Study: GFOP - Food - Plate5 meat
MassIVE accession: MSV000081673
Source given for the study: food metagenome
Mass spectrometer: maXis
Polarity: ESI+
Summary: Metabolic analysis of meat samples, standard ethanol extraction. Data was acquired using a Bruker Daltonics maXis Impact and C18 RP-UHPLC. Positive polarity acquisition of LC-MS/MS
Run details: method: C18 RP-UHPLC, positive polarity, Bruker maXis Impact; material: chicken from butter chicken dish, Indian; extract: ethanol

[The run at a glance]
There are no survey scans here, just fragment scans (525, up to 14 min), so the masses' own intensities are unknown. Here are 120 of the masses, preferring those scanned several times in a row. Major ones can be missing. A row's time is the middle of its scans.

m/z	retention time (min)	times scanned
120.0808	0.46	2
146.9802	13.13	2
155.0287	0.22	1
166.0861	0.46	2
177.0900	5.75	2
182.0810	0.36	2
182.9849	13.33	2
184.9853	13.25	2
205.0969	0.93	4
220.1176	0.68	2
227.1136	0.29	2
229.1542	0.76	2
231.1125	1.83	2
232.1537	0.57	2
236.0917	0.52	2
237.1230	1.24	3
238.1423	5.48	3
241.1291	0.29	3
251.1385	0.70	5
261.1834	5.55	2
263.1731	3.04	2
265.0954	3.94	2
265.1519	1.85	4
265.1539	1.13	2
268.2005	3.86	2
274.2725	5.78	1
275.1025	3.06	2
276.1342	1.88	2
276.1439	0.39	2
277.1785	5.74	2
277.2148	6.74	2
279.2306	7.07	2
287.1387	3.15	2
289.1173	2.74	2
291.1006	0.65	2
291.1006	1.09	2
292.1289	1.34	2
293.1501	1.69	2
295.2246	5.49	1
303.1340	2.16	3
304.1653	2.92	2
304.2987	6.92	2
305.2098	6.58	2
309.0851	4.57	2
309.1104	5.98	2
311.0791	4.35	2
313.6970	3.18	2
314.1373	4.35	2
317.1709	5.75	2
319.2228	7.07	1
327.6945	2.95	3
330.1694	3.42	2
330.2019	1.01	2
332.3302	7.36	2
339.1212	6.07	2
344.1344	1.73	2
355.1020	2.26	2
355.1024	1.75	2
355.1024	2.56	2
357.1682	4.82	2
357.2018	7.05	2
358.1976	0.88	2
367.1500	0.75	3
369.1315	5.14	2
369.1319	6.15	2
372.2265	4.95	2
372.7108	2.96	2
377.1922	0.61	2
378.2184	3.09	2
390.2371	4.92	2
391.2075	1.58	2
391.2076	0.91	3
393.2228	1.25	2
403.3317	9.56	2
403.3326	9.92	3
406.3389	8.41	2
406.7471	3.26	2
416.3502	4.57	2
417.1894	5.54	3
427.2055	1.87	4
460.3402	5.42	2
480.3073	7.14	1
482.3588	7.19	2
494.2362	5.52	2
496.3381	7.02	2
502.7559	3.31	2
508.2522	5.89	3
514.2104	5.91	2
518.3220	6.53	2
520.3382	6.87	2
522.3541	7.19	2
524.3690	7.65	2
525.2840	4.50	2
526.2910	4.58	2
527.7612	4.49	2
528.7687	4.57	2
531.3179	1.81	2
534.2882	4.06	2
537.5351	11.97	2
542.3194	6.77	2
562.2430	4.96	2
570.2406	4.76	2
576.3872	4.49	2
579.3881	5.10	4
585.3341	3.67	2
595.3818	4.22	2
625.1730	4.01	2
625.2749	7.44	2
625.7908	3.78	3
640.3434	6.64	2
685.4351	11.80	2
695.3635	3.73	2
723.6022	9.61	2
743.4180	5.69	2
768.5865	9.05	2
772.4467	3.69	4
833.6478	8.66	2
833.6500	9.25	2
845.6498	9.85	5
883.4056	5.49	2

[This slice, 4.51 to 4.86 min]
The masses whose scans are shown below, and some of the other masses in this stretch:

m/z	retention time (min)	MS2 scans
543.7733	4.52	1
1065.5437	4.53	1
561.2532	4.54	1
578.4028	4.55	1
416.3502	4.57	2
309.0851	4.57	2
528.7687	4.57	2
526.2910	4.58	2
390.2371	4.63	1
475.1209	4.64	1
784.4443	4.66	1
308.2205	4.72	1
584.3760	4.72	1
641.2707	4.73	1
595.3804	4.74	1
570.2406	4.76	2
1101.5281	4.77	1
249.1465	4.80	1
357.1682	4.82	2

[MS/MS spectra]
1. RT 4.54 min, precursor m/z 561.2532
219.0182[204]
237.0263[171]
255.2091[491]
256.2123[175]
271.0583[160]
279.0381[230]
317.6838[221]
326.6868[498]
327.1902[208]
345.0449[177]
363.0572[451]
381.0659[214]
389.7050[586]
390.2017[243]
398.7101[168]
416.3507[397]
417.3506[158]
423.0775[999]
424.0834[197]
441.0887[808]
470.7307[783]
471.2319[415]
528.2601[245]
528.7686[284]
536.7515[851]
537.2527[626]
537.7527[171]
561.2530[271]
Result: No formula scored well. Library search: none.

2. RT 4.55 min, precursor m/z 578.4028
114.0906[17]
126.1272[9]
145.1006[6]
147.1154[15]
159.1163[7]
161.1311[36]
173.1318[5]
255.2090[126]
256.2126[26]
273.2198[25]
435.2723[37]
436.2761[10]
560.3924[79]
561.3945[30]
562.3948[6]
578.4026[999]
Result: [M+H]+ of C33H55NO7; probably CC1CCC2(NC1)OC1CC3C4CCC5CC(OC6OC(CO)C(O)C(O)C6O)CCC5(C)C4CCC3(C)C1C2C or a near isomer. Confidence 0.71. Likely class: Steroids and steroid derivatives.
Peaks:
- 114.0906 C6H12NO+
- 126.1272 C8H16N+
- 145.1006 C11H13+
- 147.1154 C11H15+
- 159.1163 C12H15+
- 161.1311 C12H17+
- 173.1318 C13H17+
- 255.2090 C19H27+
- 273.2198 C19H29O+
- 435.2723 C25H39O6+
- 560.3924 C33H54NO6+
- 578.4026 C33H56NO7+ precursor

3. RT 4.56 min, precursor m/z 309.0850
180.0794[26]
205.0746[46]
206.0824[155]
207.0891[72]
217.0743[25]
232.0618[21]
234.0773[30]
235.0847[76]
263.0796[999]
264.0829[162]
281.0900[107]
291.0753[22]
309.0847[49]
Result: Likely Flazin, O=C(O)c1cc2c([nH]c3ccccc32)c(-c2ccc(CO)o2)n1 (C17H12N2O4, [M+H]+). Confidence 0.81. Likely class: Harmala alkaloids.
Peaks:
- 205.0746 C14H9N2+
- 206.0824 C14H10N2+•
- 235.0847 C15H11N2O+
- 263.0796 C16H11N2O2+
- 281.0900 C16H13N2O3+
- 309.0847 C17H13N2O4+ precursor
Chance of each structure for C17H12N2O4 [M+H]+:
- Flazin, O=C(O)c1cc2c([nH]c3ccccc32)c(-c2ccc(CO)o2)n1 81%
- none of these 19%

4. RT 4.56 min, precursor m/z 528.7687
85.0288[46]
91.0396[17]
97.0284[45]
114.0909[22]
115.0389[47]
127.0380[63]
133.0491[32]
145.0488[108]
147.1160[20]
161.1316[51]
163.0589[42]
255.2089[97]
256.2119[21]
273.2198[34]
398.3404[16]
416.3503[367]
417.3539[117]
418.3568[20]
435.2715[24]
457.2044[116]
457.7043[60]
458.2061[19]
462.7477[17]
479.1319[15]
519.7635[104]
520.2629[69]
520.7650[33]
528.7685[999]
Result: By mass alone: 161.1316 C12H17+, 115.0389 C5H7O3+, 85.0288 C4H5O2+. No formula scored well. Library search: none.

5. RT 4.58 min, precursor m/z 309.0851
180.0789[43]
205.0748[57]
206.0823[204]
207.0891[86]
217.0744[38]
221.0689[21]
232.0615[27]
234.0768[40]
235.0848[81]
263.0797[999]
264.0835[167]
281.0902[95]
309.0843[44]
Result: Likely Flazin, O=C(O)c1cc2c([nH]c3ccccc32)c(-c2ccc(CO)o2)n1 (C17H12N2O4, [M+H]+). Confidence 0.81. Likely class: Harmala alkaloids.
Peaks:
- 180.0789 C13H10N+
- 205.0748 C14H9N2+
- 206.0823 C14H10N2+•
- 235.0848 C15H11N2O+
- 263.0797 C16H11N2O2+
- 281.0902 C16H13N2O3+
- 309.0843 C17H13N2O4+ precursor
Chance of each structure for C17H12N2O4 [M+H]+:
- Flazin, O=C(O)c1cc2c([nH]c3ccccc32)c(-c2ccc(CO)o2)n1 81%
- none of these 19%

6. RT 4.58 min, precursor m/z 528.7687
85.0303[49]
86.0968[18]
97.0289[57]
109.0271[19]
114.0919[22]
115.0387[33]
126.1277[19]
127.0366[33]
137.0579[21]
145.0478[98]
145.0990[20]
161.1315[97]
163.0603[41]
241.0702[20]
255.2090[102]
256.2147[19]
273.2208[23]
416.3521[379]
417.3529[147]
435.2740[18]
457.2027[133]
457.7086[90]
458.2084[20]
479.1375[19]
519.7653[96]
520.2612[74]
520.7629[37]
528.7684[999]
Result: By mass alone: 126.1277 C8H16N+, 115.0387 C5H7O3+, 114.0919 C6H12NO+, 97.0289 C5H5O2+. No formula scored well. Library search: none.

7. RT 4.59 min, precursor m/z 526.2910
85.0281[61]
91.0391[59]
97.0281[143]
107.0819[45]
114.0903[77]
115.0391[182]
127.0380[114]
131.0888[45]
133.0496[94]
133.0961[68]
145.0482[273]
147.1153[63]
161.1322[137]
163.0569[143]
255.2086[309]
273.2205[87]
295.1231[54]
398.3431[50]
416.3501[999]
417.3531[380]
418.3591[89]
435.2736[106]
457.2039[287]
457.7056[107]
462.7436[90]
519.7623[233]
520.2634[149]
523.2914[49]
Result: By mass alone: 161.1322 C12H17+, 133.0961 C5H13N2O2+, 115.0391 C5H7O3+, 91.0391 C3H7O3+, 85.0281 C4H5O2+. No formula scored well. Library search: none.

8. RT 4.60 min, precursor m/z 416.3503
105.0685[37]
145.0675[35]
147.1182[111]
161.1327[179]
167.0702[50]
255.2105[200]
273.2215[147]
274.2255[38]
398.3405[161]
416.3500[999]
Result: The ion is C27H46NO2+. Confidence 1.00. Likely class: Steroids and steroid derivatives.
Peaks:
- 105.0685 C8H9+
- 161.1327 C12H17+
- 255.2105 C19H27+
- 273.2215 C19H29O+
- 398.3405 C27H44NO+
- 416.3500 C27H46NO2+ precursor

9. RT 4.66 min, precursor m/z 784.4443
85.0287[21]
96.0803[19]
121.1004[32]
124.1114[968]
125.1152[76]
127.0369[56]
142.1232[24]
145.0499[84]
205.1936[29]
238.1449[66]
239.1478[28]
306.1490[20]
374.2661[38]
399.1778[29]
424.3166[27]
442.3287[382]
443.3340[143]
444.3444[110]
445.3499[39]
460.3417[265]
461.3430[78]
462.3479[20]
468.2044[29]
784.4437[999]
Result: Precursor loses C12H20O10 to 460.3417. By mass alone: 124.1114 C8H14N+. No formula scored well. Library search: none.

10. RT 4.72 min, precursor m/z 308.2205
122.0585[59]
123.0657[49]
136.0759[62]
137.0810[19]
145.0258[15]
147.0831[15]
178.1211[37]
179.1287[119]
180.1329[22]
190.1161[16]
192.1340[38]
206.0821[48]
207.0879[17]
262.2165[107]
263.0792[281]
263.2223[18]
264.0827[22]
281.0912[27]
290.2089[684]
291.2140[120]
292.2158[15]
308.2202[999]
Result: Likely formula C18H29NO3 ([M+H]+, ion C18H30NO3+). A better scan would help confirm this. Confidence 0.89.
Peaks:
- 122.0585 C7H8NO+
- 136.0759 C8H10NO+
- 178.1211 C11H16NO+
- 179.1287 C11H17NO+•
- 262.2165 C17H28NO+
- 290.2089 C18H28NO2+
- 308.2202 C18H30NO3+ precursor
Chance of each structure for C18H29NO3 [M+H]+:
- 1-hydroxy-12-(5-hydroxy-6-methylpyridin-2-yl)dodecan-6-one, Cc1nc(CCCCCCC(=O)CCCCCO)ccc1O 5%
- 12-(4-hydroxyanilino)dodecanoic acid, O=C(O)CCCCCCCCCCCNc1ccc(O)cc1 3%
- O=C(O)CC1(CN2CC3(CCCCC3)CC2=O)CCCCC1 3%
- none of these 89%

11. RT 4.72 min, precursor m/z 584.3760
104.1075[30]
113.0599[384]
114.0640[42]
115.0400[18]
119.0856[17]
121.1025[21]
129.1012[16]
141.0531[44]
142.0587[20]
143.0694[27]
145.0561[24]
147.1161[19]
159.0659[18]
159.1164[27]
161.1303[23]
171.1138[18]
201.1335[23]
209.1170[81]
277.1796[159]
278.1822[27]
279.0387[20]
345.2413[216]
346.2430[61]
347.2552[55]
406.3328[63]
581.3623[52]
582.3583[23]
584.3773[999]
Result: By mass alone: 159.1164 C12H15+, 104.1075 C5H14NO+. No formula scored well. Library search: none.

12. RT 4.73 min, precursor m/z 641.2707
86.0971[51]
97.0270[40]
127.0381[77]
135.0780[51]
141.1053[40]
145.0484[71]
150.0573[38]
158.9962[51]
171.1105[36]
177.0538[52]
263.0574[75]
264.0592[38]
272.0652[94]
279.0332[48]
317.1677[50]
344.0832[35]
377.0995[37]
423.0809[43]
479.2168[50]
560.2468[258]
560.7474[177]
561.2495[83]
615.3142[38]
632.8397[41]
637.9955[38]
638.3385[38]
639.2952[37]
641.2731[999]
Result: Precursor loses C6H10O5 to 479.2168, C12H20O10 to 317.1677. By mass alone: 86.0971 C5H12N+. Commonly read as 86.0971 (leucine or isoleucine immonium), though other structures fit. No formula scored well. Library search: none.

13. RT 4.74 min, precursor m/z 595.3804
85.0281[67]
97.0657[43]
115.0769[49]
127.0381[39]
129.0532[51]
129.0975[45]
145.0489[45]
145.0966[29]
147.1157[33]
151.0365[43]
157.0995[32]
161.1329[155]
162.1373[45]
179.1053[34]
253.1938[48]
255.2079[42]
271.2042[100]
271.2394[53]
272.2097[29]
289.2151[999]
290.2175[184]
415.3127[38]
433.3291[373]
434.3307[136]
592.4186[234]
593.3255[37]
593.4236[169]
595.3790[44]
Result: Likely formula C33H54O9 ([M+H]+, ion C33H55O9+). Confidence 0.90. Likely class: Steroids and steroid derivatives.
Peaks:
- 85.0281 C4H5O2+
- 97.0657 C6H9O+
- 129.0532 C6H9O3+
- 145.0489 C6H9O4+
- 161.1329 C12H17+
- 253.1938 C19H25+
- 271.2042 C19H27O+
- 271.2394 C20H31+
- 289.2151 C19H29O2+
- 433.3291 C27H45O4+
- 595.3790 C33H55O9+ precursor

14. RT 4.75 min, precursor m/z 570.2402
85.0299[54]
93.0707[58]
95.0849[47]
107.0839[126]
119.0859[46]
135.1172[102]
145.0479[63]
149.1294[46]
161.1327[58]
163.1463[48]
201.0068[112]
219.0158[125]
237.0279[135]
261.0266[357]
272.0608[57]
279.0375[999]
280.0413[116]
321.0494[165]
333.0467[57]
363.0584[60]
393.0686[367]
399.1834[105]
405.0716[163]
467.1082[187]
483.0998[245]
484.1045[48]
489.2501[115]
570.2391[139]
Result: By mass alone: 161.1327 C12H17+, 135.1172 C10H15+, 93.0707 C7H9+. No formula scored well. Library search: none.

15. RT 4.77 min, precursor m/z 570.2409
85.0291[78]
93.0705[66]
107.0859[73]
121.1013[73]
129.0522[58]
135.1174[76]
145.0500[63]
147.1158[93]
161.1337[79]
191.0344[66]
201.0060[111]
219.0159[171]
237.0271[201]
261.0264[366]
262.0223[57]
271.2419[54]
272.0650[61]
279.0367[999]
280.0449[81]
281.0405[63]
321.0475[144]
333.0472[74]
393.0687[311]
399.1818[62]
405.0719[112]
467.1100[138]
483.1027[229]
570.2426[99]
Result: By mass alone: 135.1174 C10H15+, 121.1013 C9H13+, 107.0859 C8H11+, 93.0705 C7H9+, 85.0291 C4H5O2+. No formula scored well. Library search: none.

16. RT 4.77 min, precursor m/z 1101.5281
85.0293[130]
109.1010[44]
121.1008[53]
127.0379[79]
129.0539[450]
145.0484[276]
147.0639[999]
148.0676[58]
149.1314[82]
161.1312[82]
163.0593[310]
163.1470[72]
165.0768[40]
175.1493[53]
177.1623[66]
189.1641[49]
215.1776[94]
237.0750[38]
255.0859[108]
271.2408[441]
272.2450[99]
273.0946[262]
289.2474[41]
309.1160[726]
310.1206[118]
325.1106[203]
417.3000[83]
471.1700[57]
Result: Likely formula C50H84O26 ([M+H]+, ion C50H85O26+). Confidence 0.98. Likely class: Prenol lipids.
Peaks:
- 85.0293 C4H5O2+
- 109.1010 C8H13+
- 121.1008 C9H13+
- 127.0379 C6H7O3+
- 129.0539 C6H9O3+
- 145.0484 C6H9O4+
- 147.0639 C6H11O4+
- 149.1314 C11H17+
- 161.1312 C12H17+
- 163.0593 C6H11O5+
- 163.1470 C12H19+
- 177.1623 C13H21+
- 189.1641 C14H21+
- 215.1776 C16H23+
- 255.0859 C12H15O6+
- 271.2408 C20H31+
- 273.0946 C12H17O7+
- 309.1160 C12H21O9+
- 325.1106 C12H21O10+
- 417.3000 C26H41O4+
Chance of each structure for C50H84O26 [M+H]+:
- C=CC(C)(CCC=C(C)CCC=C(C)CCC=C(C)COC1OC(COC2OC(C)C(O)C(O)C2O)C(O)C(O)C1OC1OC(CO)C(O)C(O)C1O)OC1OC(CO)C(O)C(O)C1OC1OC(CO)C(O)C(O)C1O 20%
- Capsianoside III, C=CC(C)(CCC=C(C)CCC=C(C)CCC=C(C)COC1OC(CO)C(O)C(O)C1OC1OC(COC2OC(C)C(O)C(O)C2O)C(O)C(O)C1O)OC1OC(CO)C(O)C(O)C1OC1OC(CO)C(O)C(O)C1O 17%
- C=CC(C)(CCC=C(C)CCC=C(C)CCC=C(C)COC1OC(COC2OC(C)C(O)C(O)C2O)C(O)C(O)C1OC1OC(CO)C(O)C(O)C1O)OC1OC(CO)C(OC2OC(CO)C(O)C(O)C2O)C(O)C1O 5%
- C=CC(C)(CCC=C(C)CCC=C(C)C(O)CC=C(C)COC1OC(COC2OC(C)C(O)C(O)C2O)C(OC2OC(C)C(O)C(O)C2O)C(O)C1O)OC1OC(CO)C(O)C(O)C1OC1OC(CO)C(O)C(O)C1O 4%
- none of these 54%

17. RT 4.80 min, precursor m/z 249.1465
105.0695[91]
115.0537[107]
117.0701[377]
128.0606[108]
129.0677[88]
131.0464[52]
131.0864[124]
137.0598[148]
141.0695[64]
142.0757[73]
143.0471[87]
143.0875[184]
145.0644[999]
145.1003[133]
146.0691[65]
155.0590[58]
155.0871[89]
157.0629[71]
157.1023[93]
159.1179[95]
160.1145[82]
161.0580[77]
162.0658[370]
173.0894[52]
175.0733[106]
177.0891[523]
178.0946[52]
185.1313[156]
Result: Tentatively Gingerol, CCCC(O)CC(=O)CCc1ccc(O)c(OC)c1 (C15H22O4, [M+H-H2O]+). Confidence 0.70. Likely class: Phenols.
Peaks:
- 105.0695 C8H9+
- 115.0537 C9H7+
- 117.0701 C9H9+
- 128.0606 C10H8+•
- 131.0864 C10H11+
- 137.0598 C8H9O2+
- 145.0644 C10H9O+
- 145.1003 C11H13+
- 161.0580 C10H9O2+
- 162.0658 C10H10O2+•
- 185.1313 C14H17+
Chance of each structure for C15H22O4 [M+H-H2O]+:
- Gingerol, CCCC(O)CC(=O)CCc1ccc(O)c(OC)c1 70%
- none of these 30%

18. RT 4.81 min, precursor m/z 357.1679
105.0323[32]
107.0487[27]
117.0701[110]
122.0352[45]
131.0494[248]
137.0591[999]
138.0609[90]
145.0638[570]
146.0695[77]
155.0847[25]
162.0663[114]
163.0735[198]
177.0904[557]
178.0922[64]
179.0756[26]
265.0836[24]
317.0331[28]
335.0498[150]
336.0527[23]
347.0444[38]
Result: Likely Hexahydrocurcumin, COc1cc(CCC(=O)CC(O)CCc2ccc(O)c(OC)c2)ccc1O (C21H26O6, [M+H-H2O]+). Confidence 0.72. Likely class: Diarylheptanoids.
Peaks:
- 117.0701 C9H9+
- 131.0494 C9H7O+
- 137.0591 C8H9O2+
- 145.0638 C10H9O+
- 162.0663 C10H10O2+•
- 177.0904 C11H13O2+
Chance of each structure:
- Hexahydrocurcumin, COc1cc(CCC(=O)CC(O)CCc2ccc(O)c(OC)c2)ccc1O as [M+H-H2O]+ 72%
- Gingerenone A, COc1cc(CCC=CC(=O)CCc2ccc(O)c(OC)c2)ccc1O as [M+H]+ 4%
- none of these 24%

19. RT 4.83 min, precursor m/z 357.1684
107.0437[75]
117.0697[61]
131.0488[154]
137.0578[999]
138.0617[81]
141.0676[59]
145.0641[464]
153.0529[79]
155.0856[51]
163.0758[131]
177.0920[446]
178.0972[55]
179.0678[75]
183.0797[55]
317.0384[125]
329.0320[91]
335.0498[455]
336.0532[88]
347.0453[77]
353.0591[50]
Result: By mass alone: 155.0856 C12H11+, 117.0697 C9H9+. No formula scored well. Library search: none.

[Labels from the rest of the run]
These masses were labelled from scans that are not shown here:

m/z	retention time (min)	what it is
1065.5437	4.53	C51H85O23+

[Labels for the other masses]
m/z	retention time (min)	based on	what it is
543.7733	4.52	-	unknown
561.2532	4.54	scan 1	unknown
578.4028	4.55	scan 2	likely CC1CCC2(NC1)OC1CC3C4CCC5CC(OC6OC(CO)C(O)C(O)C6O)CCC5(C)C4CCC3(C)C1C2C or an isomer, C33H55NO7 [M+H]+
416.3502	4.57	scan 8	C27H46NO2+
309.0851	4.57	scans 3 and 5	likely Flazin, C17H12N2O4 [M+H]+
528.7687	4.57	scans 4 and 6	unknown
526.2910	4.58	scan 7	unknown
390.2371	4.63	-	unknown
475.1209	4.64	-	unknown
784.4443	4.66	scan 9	unknown
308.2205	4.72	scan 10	probably C18H29NO3 [M+H]+
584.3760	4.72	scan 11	unknown
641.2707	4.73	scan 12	unknown
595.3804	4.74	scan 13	probably C33H54O9 [M+H]+
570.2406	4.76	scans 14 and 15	unknown
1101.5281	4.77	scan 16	probably C50H84O26 [M+H]+
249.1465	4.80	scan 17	tentatively Gingerol, C15H22O4 [M+H-H2O]+
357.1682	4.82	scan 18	likely Hexahydrocurcumin, C21H26O6 [M+H-H2O]+